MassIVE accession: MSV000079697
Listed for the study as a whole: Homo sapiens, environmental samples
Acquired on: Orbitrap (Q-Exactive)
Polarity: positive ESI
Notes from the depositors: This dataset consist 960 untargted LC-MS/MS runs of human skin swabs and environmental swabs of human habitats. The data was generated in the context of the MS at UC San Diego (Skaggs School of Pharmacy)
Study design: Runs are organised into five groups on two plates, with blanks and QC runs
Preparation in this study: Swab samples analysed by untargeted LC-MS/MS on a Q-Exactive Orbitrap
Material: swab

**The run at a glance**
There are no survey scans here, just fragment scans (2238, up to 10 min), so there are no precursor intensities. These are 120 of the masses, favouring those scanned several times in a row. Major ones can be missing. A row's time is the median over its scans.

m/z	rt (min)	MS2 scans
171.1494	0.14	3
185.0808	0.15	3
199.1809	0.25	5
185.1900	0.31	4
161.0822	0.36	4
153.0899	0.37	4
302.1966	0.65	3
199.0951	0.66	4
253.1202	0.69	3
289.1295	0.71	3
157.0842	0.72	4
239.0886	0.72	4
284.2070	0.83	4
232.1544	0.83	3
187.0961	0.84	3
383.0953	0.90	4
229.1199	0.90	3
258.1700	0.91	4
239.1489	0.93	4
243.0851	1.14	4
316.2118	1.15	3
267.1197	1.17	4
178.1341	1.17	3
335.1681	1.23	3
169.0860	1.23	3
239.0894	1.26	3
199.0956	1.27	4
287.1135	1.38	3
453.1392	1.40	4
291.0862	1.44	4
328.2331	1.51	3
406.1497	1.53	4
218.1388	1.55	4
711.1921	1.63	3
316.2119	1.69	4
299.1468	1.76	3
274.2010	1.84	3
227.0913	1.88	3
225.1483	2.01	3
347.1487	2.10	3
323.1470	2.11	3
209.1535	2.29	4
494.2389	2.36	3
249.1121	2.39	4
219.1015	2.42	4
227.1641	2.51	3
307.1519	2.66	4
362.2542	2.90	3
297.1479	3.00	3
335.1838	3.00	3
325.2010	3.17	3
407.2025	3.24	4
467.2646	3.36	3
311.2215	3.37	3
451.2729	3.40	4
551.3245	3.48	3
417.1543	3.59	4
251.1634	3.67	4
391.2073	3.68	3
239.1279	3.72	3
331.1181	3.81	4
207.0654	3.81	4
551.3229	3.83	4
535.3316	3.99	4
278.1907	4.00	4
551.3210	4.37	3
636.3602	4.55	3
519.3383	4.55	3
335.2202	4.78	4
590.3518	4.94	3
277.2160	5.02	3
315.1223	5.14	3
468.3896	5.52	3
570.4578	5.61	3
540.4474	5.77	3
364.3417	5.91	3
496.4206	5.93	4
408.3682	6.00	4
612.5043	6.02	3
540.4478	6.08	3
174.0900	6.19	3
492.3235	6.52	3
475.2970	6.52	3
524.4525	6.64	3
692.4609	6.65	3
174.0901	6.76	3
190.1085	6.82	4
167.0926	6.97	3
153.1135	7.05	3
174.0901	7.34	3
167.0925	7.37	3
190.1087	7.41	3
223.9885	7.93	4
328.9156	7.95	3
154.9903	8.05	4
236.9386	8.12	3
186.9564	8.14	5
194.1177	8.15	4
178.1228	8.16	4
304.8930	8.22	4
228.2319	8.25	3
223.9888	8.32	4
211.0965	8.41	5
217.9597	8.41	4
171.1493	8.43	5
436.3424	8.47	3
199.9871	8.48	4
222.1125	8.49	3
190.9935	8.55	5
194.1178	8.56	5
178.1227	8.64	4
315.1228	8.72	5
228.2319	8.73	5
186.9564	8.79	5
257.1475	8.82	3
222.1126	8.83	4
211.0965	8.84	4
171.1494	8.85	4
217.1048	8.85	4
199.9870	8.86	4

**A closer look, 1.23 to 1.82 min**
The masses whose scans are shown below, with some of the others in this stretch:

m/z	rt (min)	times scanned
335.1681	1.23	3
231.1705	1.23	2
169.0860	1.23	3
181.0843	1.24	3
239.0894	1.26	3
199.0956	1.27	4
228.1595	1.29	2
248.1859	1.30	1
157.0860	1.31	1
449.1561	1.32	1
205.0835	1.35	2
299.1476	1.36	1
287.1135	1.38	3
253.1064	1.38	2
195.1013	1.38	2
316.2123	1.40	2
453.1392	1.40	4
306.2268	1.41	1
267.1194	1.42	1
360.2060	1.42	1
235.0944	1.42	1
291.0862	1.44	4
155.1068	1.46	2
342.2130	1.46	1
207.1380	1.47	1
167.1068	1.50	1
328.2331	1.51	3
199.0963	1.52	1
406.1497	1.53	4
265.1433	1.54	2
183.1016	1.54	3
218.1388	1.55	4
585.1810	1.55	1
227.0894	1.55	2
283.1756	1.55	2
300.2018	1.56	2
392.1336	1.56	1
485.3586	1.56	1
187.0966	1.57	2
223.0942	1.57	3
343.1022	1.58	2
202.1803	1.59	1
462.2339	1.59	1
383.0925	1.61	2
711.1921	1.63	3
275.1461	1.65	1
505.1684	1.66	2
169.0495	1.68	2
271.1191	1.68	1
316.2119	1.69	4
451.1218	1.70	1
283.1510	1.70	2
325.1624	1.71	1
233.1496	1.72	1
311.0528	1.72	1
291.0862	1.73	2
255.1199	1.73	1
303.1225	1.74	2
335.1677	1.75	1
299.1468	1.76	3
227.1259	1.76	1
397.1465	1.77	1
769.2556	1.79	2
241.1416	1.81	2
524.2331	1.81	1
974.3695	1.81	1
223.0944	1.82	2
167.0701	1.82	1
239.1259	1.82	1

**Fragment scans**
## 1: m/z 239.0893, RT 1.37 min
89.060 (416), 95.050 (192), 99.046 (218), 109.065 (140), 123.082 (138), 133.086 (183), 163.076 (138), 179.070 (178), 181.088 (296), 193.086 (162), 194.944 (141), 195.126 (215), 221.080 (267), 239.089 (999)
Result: Tentative composition C10H16NaO5+. A better scan would help confirm this.

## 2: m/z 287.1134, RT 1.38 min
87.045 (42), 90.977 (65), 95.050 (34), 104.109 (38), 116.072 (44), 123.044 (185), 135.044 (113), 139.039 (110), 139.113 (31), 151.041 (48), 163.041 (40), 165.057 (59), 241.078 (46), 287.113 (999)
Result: Tentative composition C13H19O7+.

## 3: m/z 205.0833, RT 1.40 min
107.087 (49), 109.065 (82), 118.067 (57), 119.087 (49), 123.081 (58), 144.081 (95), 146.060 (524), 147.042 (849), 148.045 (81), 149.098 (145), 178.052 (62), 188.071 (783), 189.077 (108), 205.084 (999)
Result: Tentative composition C10H14NaO3+.

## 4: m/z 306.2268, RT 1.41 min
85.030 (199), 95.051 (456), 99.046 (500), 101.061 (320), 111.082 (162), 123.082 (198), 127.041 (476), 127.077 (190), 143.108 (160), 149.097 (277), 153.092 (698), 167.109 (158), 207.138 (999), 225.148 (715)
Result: Tentative composition C15H32NO5+. This spectrum alone may not be enough to confirm it.

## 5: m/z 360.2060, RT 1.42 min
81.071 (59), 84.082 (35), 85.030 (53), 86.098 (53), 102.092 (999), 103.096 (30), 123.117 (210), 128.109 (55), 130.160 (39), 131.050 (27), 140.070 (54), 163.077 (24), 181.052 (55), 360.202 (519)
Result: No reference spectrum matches. No formula scored well. Small ions: 123.117 C9H15+, 102.092 C5H12NO+.

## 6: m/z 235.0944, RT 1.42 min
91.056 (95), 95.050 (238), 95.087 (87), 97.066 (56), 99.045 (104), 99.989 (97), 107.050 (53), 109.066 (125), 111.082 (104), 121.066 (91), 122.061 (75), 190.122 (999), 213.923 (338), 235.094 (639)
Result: Tentative composition C11H16NaO4+. This ion alone may not settle the call. Much of the strong signal is not assigned to this ion.

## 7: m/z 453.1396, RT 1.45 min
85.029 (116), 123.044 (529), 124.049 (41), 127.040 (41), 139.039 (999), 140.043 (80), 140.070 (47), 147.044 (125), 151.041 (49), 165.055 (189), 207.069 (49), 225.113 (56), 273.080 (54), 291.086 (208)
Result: Tentatively Catechin 7-O-glucopyranoside, OCC1OC(Oc2cc(O)c3c(c2)OC(c2ccc(O)c(O)c2)C(O)C3)C(O)C(O)C1O or a related isomer (C21H24O11, [M+H]+). Confidence 0.50. Likely class: Flavonoids.
Fragment ions:
- 291.086 = C15H15O6+
- 225.113 = C12H17O4+
- 165.055 = C9H9O3+
- 147.044 = C9H7O2+
- 139.039 = C7H7O3+
- 123.044 = C7H7O2+
- 85.029 = C4H5O2+

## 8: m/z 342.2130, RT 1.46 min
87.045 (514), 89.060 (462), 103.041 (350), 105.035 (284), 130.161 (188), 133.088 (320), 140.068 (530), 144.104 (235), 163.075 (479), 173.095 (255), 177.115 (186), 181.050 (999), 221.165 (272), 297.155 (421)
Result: Likely formula C14H28O8 ([M+NH4]+, ion C14H32NO8+). A better scan would help confirm this. Confidence 0.90.
Fragment ions:
- 297.155 = C12H25O8+ (loss of C2H7N)
- 181.050 = C9H9O4+
- 177.115 = C11H15NO+•
- 163.075 = C10H11O2+
- 89.060 = C4H9O2+
- 87.045 = C4H7O2+

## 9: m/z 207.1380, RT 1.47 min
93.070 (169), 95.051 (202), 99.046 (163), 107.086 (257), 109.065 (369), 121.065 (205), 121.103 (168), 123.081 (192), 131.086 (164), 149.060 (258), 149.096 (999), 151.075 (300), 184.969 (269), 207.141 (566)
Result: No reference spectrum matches. Formula candidates: C13H19O2+ 0.75. If C13H19O2+: fragment formulas: 151.075 C9H11O2+, 149.096 C10H13O+, 149.060 C9H9O2+, 131.086 C10H11+, 121.065 C8H9O+, 109.065 C7H9O+, 107.086 C8H11+, 93.070 C7H9+. Mass differences fit C4H8 to 151.075.

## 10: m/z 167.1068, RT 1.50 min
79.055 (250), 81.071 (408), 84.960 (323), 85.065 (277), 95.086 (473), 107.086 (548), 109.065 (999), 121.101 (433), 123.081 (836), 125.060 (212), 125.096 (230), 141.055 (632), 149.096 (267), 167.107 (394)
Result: Likely formula C10H14O2 ([M+H]+, ion C10H15O2+). Confidence 0.86.
Fragment ions:
- 167.107 = C10H15O2+ precursor
- 149.096 = C10H13O+ (loss of H2O)
- 125.060 = C7H9O2+ (loss of C3H6)
- 121.101 = C9H13+ (loss of CH2O2)
- 109.065 = C7H9O+ (loss of C3H6O)
- 107.086 = C8H11+ (loss of C2H4O2)
- 95.086 = C7H11+ (loss of C3H4O2)
- 85.065 = C5H9O+ (loss of C5H6O)
- 81.071 = C6H9+ (loss of C4H6O2)
- 79.055 = C6H7+ (loss of C4H8O2)

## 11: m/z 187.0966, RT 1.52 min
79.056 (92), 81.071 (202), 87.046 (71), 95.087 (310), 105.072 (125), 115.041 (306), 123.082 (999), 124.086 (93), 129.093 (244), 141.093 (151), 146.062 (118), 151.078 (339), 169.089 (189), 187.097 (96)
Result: Ion formula C9H15O4+; adduct and structure open. A better scan would help confirm this. Much of the strong signal is not assigned to this ion.

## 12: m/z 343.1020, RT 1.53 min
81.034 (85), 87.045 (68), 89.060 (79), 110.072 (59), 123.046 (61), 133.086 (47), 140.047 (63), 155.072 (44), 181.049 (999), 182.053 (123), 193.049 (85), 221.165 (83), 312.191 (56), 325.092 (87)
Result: Tentatively COc1cc(C(=O)OCC2OC(O)C(O)C(O)C2O)cc(OC)c1O or a related isomer (C15H20O10, [M+H-H2O]+). Confidence 0.57.
Fragment ions:
- 325.092 = C15H17O8+ (loss of H2O)
- 193.049 = C10H9O4+
- 181.049 = C9H9O4+
- 133.086 = C6H13O3+
- 89.060 = C4H9O2+
- 81.034 = C5H5O+

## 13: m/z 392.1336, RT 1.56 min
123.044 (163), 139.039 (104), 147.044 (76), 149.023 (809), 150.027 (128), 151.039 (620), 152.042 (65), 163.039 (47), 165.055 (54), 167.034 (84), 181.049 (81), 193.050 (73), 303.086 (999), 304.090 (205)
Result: Likely formula C19H18O8 ([M+NH4]+, ion C19H22NO8+). Confidence 0.89.
Fragment ions:
- 303.086 = C16H15O6+ (loss of C3H7NO2)
- 193.050 = C10H9O4+
- 181.049 = C9H9O4+
- 167.034 = C8H7O4+
- 165.055 = C9H9O3+
- 163.039 = C9H7O3+
- 151.039 = C8H7O3+
- 149.023 = C8H5O3+
- 147.044 = C9H7O2+
- 139.039 = C7H7O3+
- 123.044 = C7H7O2+

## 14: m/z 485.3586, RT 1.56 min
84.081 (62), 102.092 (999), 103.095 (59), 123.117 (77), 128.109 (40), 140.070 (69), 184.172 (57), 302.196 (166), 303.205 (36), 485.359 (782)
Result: Likely CC1(C)CC(OC(=O)CCC(=O)OC2CC(C)(C)N(CCO)C(C)(C)C2)CC(C)(C)N1CCO (C26H48N2O6, [M+H]+). Confidence 0.72. Likely class: Piperidines.
Fragment ions:
- 485.359 = C26H49N2O6+ precursor
- 302.196 = C15H28NO5+ (piece *OC(=O)CCC(=O)OC1CC(C)(C)N(CCO)C(C)(C)C1)
- 140.070 = C7H10NO2+
- 123.117 = C9H15+
- 102.092 = C5H12NO+
- 84.081 = C5H10N+ tetrahydropyridinium (piperidine type)
Chance of each structure for C26H48N2O6 [M+H]+:
- CC1(C)CC(OC(=O)CCC(=O)OC2CC(C)(C)N(CCO)C(C)(C)C2)CC(C)(C)N1CCO, p=0.72
- CCON1C(C)(C)CC(OC(=O)CCC(=O)OC2CC(C)(C)N(OCC)C(C)(C)C2)CC1(C)C, p=0.04
- other, p=0.24

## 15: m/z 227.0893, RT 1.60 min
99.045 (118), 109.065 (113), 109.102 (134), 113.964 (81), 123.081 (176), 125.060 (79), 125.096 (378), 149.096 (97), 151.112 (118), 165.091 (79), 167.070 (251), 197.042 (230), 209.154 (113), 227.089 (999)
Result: Likely formula C9H16O5 ([M+Na]+, ion C9H16NaO5+). This ion alone may not settle the call. Confidence 0.88.
Fragment ions:
- 227.089 = C9H16NaO5+ precursor
- 197.042 = C7H10NaO5+ (loss of C2H6)
- 167.070 = C9H11O3+
- 125.060 = C7H9O2+
- 109.102 = C8H13+
- 109.065 = C7H9O+
- 99.045 = C5H7O2+

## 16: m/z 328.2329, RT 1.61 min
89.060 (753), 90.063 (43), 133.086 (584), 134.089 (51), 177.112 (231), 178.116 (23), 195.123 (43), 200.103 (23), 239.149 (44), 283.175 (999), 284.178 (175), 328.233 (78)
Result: [M+NH4]+ of C14H30O7; best candidate, uncertain: CCOCCOCCOCCOCCOCCOCCO. Confidence 0.62. Likely class: Organooxygen compounds.
Fragment ions:
- 328.233 = C14H34NO7+ precursor
- 283.175 = C12H27O7+ (loss of C2H7N)
- 239.149 = C10H23O6+ (loss of C4H11NO)
- 195.123 = C8H19O5+
- 177.112 = C8H17O4+
- 133.086 = C6H13O3+
- 89.060 = C4H9O2+
Chance of each structure for C14H30O7 [M+NH4]+:
- CCOCCOCCOCCOCCOCCOCCO, p=0.62
- other, p=0.38

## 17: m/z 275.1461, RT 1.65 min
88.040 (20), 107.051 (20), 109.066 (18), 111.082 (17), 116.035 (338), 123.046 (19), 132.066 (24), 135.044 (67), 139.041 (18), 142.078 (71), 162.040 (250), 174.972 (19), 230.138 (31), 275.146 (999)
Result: Ion formula C11H24NaO6+; adduct and structure open. This ion alone may not settle the call.

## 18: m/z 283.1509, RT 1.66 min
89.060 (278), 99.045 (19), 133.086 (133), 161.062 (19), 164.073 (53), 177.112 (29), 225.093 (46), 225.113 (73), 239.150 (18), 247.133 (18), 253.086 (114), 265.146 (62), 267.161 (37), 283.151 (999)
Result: Tentative composition C13H24NaO5+. Confidence 0.53.
Fragment ions:
- 283.151 = C13H24NaO5+ precursor
- 177.112 = C8H17O4+
- 133.086 = C6H13O3+
- 99.045 = C5H7O2+
- 89.060 = C4H9O2+

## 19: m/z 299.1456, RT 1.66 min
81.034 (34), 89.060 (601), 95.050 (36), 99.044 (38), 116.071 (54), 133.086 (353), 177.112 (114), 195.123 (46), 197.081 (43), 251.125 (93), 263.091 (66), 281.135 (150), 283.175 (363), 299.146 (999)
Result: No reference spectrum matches. No formula scored well. Mass differences fit H2O to 281.135. Small ions: 133.086 C6H13O3+, 116.071 C5H10NO2+, 99.044 C5H7O2+, 95.050 C6H7O+, 89.060 C4H9O2+, 81.034 C5H5O+.

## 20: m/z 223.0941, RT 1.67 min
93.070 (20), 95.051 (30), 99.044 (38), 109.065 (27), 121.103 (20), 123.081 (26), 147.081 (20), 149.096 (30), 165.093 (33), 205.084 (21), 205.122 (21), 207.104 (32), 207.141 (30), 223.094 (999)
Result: Likely formula C10H16O4 ([M+Na]+, ion C10H16NaO4+).

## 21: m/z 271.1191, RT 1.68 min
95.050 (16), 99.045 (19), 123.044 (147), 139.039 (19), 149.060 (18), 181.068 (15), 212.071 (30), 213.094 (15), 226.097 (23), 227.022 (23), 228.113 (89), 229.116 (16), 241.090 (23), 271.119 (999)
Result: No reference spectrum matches. Formula candidates: C14H15N4O2+ 0.87. The first would be C14H14N4O2 as [M+H]+. If C14H15N4O2+: fragments: 228.113 C13H14N3O+, 226.097 C13H12N3O+, 212.071 C13H10NO2+, 149.060 C9H9O2+, 123.044 C7H7O2+, 99.045 C5H7O2+, 95.050 C6H7O+. Mass differences fit HNCO to 228.113, CH3NO to 226.097.

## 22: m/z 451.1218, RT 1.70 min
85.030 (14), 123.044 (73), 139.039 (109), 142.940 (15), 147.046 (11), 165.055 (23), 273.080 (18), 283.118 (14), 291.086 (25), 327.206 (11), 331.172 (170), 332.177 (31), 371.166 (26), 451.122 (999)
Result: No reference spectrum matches. No formula scored well. Mass differences fit SO3 to 371.166. Small ions: 139.039 C7H7O3+, 123.044 C7H7O2+.

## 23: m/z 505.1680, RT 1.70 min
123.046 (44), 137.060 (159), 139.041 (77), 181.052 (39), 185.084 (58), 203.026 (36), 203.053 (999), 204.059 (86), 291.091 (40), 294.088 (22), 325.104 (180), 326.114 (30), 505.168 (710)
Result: Tentatively Hovetrichoside A, COc1cc(C(CO)C(OC2OC(CO)C(O)C(O)C2O)c2ccc(O)c(OC)c2)ccc1O or a related isomer (C23H30O11, [M+Na]+). Confidence 0.62. Likely class: Stilbenes.
Fragment ions:
- 505.168 = C23H30NaO11+ precursor
- 325.104 = C17H18NaO5+
- 203.053 = C6H12NaO6+
- 137.060 = C8H9O2+

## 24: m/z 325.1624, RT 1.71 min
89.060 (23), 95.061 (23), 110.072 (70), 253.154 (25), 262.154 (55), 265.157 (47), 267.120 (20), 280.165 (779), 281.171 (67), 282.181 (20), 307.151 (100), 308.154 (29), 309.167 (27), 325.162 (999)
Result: Likely formula C15H26O6 ([M+Na]+, ion C15H26NaO6+). A better scan would help confirm this. Confidence 0.75.
Fragment ions:
- 325.162 = C15H26NaO6+ precursor
- 307.151 = C15H24NaO5+ (loss of H2O)

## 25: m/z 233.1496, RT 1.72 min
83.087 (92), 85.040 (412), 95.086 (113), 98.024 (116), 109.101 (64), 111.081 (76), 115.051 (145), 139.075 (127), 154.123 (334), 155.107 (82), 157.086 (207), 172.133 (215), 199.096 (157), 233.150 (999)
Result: Likely formula C10H20N2O4 ([M+H]+, ion C10H21N2O4+). Confidence 0.80.
Fragment ions:
- 233.150 = C10H21N2O4+ precursor
- 172.133 = C9H18NO2+ (loss of CH3NO2)
- 157.086 = C8H13O3+ (loss of C2H8N2O)
- 155.107 = C9H15O2+ (loss of CH6N2O2)
- 154.123 = C9H16NO+ (loss of CH5NO3)
- 139.075 = C8H11O2+
- 115.051 = C4H7N2O2+
- 111.081 = C7H11O+
- 109.101 = C8H13+
- 98.024 = C4H4NO2+
- 95.086 = C7H11+
- 85.040 = C3H5N2O+

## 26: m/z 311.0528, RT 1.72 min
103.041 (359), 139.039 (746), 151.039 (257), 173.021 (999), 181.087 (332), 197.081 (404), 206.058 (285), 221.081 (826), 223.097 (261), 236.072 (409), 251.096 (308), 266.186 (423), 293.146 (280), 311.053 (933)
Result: Ion formula C15H12NaO6+; adduct and structure open. This ion alone may not settle the call.

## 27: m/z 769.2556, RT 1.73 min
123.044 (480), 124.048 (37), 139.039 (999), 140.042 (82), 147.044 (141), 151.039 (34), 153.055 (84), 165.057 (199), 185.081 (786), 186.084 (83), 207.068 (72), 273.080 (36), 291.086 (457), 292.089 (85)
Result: Tentative composition C35H45O19+. Confidence 0.67.
Fragment ions:
- 291.086 = C15H15O6+
- 185.081 = C9H13O4+
- 153.055 = C8H9O3+
- 147.044 = C9H7O2+
- 139.039 = C7H7O3+
- 123.044 = C7H7O2+

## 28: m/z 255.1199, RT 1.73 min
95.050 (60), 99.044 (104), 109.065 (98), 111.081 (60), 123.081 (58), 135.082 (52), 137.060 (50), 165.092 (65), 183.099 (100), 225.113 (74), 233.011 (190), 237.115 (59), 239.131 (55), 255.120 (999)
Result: Tentative composition C11H20NaO5+. This ion alone may not settle the call.

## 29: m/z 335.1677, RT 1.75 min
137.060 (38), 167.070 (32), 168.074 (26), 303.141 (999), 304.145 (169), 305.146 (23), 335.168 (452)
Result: Tentative composition C13H28NaO8+. Confidence 0.51.
Fragment ions:
- 335.168 = C13H28NaO8+ precursor
- 303.141 = C12H24NaO7+ (loss of CH4O)

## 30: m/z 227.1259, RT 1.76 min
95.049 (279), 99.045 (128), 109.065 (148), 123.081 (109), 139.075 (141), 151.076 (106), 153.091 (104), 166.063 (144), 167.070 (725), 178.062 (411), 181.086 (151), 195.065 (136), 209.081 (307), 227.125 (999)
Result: Ion formula C10H20NaO4+; adduct and structure open. May be an in-source fragment.

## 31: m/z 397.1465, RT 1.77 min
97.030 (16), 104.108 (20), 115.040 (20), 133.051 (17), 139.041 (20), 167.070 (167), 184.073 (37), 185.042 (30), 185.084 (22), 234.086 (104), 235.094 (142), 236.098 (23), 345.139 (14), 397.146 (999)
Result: Likely formula C17H26O9 ([M+Na]+, ion C17H26NaO9+). Confidence 0.76.
Fragment ions:
- 397.146 = C17H26NaO9+ precursor
- 235.094 = C11H16NaO4+
- 234.086 = C11H15NaO4+•
- 185.042 = C6H10NaO5+
- 167.070 = C9H11O3+
- 115.040 = C5H7O3+
Chance of each structure for C17H26O9 [M+Na]+:
- Dihydrosyringin, COc1cc(CCCO)cc(OC)c1OC1OC(CO)C(O)C(O)C1O, p=0.25
- other, p=0.75

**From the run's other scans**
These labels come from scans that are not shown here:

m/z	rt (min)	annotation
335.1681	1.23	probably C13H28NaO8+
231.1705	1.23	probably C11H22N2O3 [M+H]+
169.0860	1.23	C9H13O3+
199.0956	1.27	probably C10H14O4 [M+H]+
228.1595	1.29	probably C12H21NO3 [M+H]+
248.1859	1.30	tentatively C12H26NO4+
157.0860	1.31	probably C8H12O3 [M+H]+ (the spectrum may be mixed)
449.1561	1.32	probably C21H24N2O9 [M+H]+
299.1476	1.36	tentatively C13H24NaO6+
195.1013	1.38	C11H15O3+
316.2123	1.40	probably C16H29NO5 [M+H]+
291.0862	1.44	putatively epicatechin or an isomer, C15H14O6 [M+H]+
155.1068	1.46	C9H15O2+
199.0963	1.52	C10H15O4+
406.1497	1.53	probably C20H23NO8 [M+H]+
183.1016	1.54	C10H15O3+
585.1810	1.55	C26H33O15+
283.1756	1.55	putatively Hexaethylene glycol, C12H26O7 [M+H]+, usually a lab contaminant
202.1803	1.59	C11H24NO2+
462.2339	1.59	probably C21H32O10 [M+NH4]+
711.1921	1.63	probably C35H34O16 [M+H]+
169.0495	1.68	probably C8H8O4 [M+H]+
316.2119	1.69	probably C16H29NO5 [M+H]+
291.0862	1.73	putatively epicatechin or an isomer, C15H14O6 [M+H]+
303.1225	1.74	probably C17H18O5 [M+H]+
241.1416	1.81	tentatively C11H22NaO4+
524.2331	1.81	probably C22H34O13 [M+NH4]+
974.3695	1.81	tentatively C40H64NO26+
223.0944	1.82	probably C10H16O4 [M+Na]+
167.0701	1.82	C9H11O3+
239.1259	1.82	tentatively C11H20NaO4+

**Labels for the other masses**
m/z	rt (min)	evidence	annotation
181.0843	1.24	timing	probably [M+H-H2O]+ of the molecule that gives 199.0956 (C10H14O4)
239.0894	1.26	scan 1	tentatively C10H16NaO5+
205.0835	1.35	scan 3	tentatively C10H14NaO3+
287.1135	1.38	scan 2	tentatively C13H19O7+
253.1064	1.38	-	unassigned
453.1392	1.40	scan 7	tentatively Catechin 7-O-glucopyranoside or an isomer, C21H24O11 [M+H]+
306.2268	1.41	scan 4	tentatively C15H32NO5+
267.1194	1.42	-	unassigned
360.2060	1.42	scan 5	unassigned
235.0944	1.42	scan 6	tentatively C11H16NaO4+ (the spectrum may be mixed)
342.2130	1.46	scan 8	probably C14H28O8 [M+NH4]+
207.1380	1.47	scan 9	unassigned
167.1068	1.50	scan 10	probably C10H14O2 [M+H]+
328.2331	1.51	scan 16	tentatively CCOCCOCCOCCOCCOCCOCCO, C14H30O7 [M+NH4]+, usually a lab contaminant
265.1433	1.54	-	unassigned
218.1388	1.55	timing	probably [M+NH4]+ of the molecule that gives 223.0942 (C10H16O4)
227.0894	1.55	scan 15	probably C9H16O5 [M+Na]+
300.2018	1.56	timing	probably [M+NH4]+ of the molecule that gives 283.1756 (putatively Hexaethylene glycol), usually a lab contaminant
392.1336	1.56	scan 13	probably C19H18O8 [M+NH4]+
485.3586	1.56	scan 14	likely CC1(C)CC(OC(=O)CCC(=O)OC2CC(C)(C)N(CCO)C(C)(C)C2)CC(C)(C)N1CCO, C26H48N2O6 [M+H]+, usually a lab contaminant
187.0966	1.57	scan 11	probably C9H15O4+ (the spectrum may be mixed)
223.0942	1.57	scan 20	probably C10H16O4 [M+Na]+
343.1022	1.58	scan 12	tentatively COc1cc(C(=O)OCC2OC(O)C(O)C(O)C2O)cc(OC)c1O or an isomer, C15H20O10 [M+H-H2O]+
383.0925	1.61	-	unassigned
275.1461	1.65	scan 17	probably C11H24NaO6+
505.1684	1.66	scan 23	tentatively Hovetrichoside A or an isomer, C23H30O11 [M+Na]+
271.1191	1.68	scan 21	unassigned
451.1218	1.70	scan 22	unassigned
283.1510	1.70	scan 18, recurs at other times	tentatively C13H24NaO5+ (perhaps background, or a peak's tail)
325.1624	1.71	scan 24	probably C15H26O6 [M+Na]+
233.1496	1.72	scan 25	probably C10H20N2O4 [M+H]+
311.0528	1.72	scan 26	probably C15H12NaO6+
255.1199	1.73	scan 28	tentatively C11H20NaO5+
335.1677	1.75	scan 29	tentatively C13H28NaO8+
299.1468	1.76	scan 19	unassigned
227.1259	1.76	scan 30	probably C10H20NaO4+
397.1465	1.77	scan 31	probably C17H26O9 [M+Na]+
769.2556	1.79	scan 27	tentatively C35H45O19+

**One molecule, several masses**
- At 1.27 min, 2 masses probably come from one molecule, C10H14O4: 199.0956 [M+H]+ and 181.0843 [M+H-H2O]+.
- At 1.55 min, 2 masses probably come from one molecule, putatively Hexaethylene glycol (C12H26O7), usually a lab contaminant: 283.1756 [M+H]+ and 300.2018 [M+NH4]+.
- At 1.57 min, 2 masses probably come from one molecule, C10H16O4: 223.0942 [M+Na]+ and 218.1388 [M+NH4]+.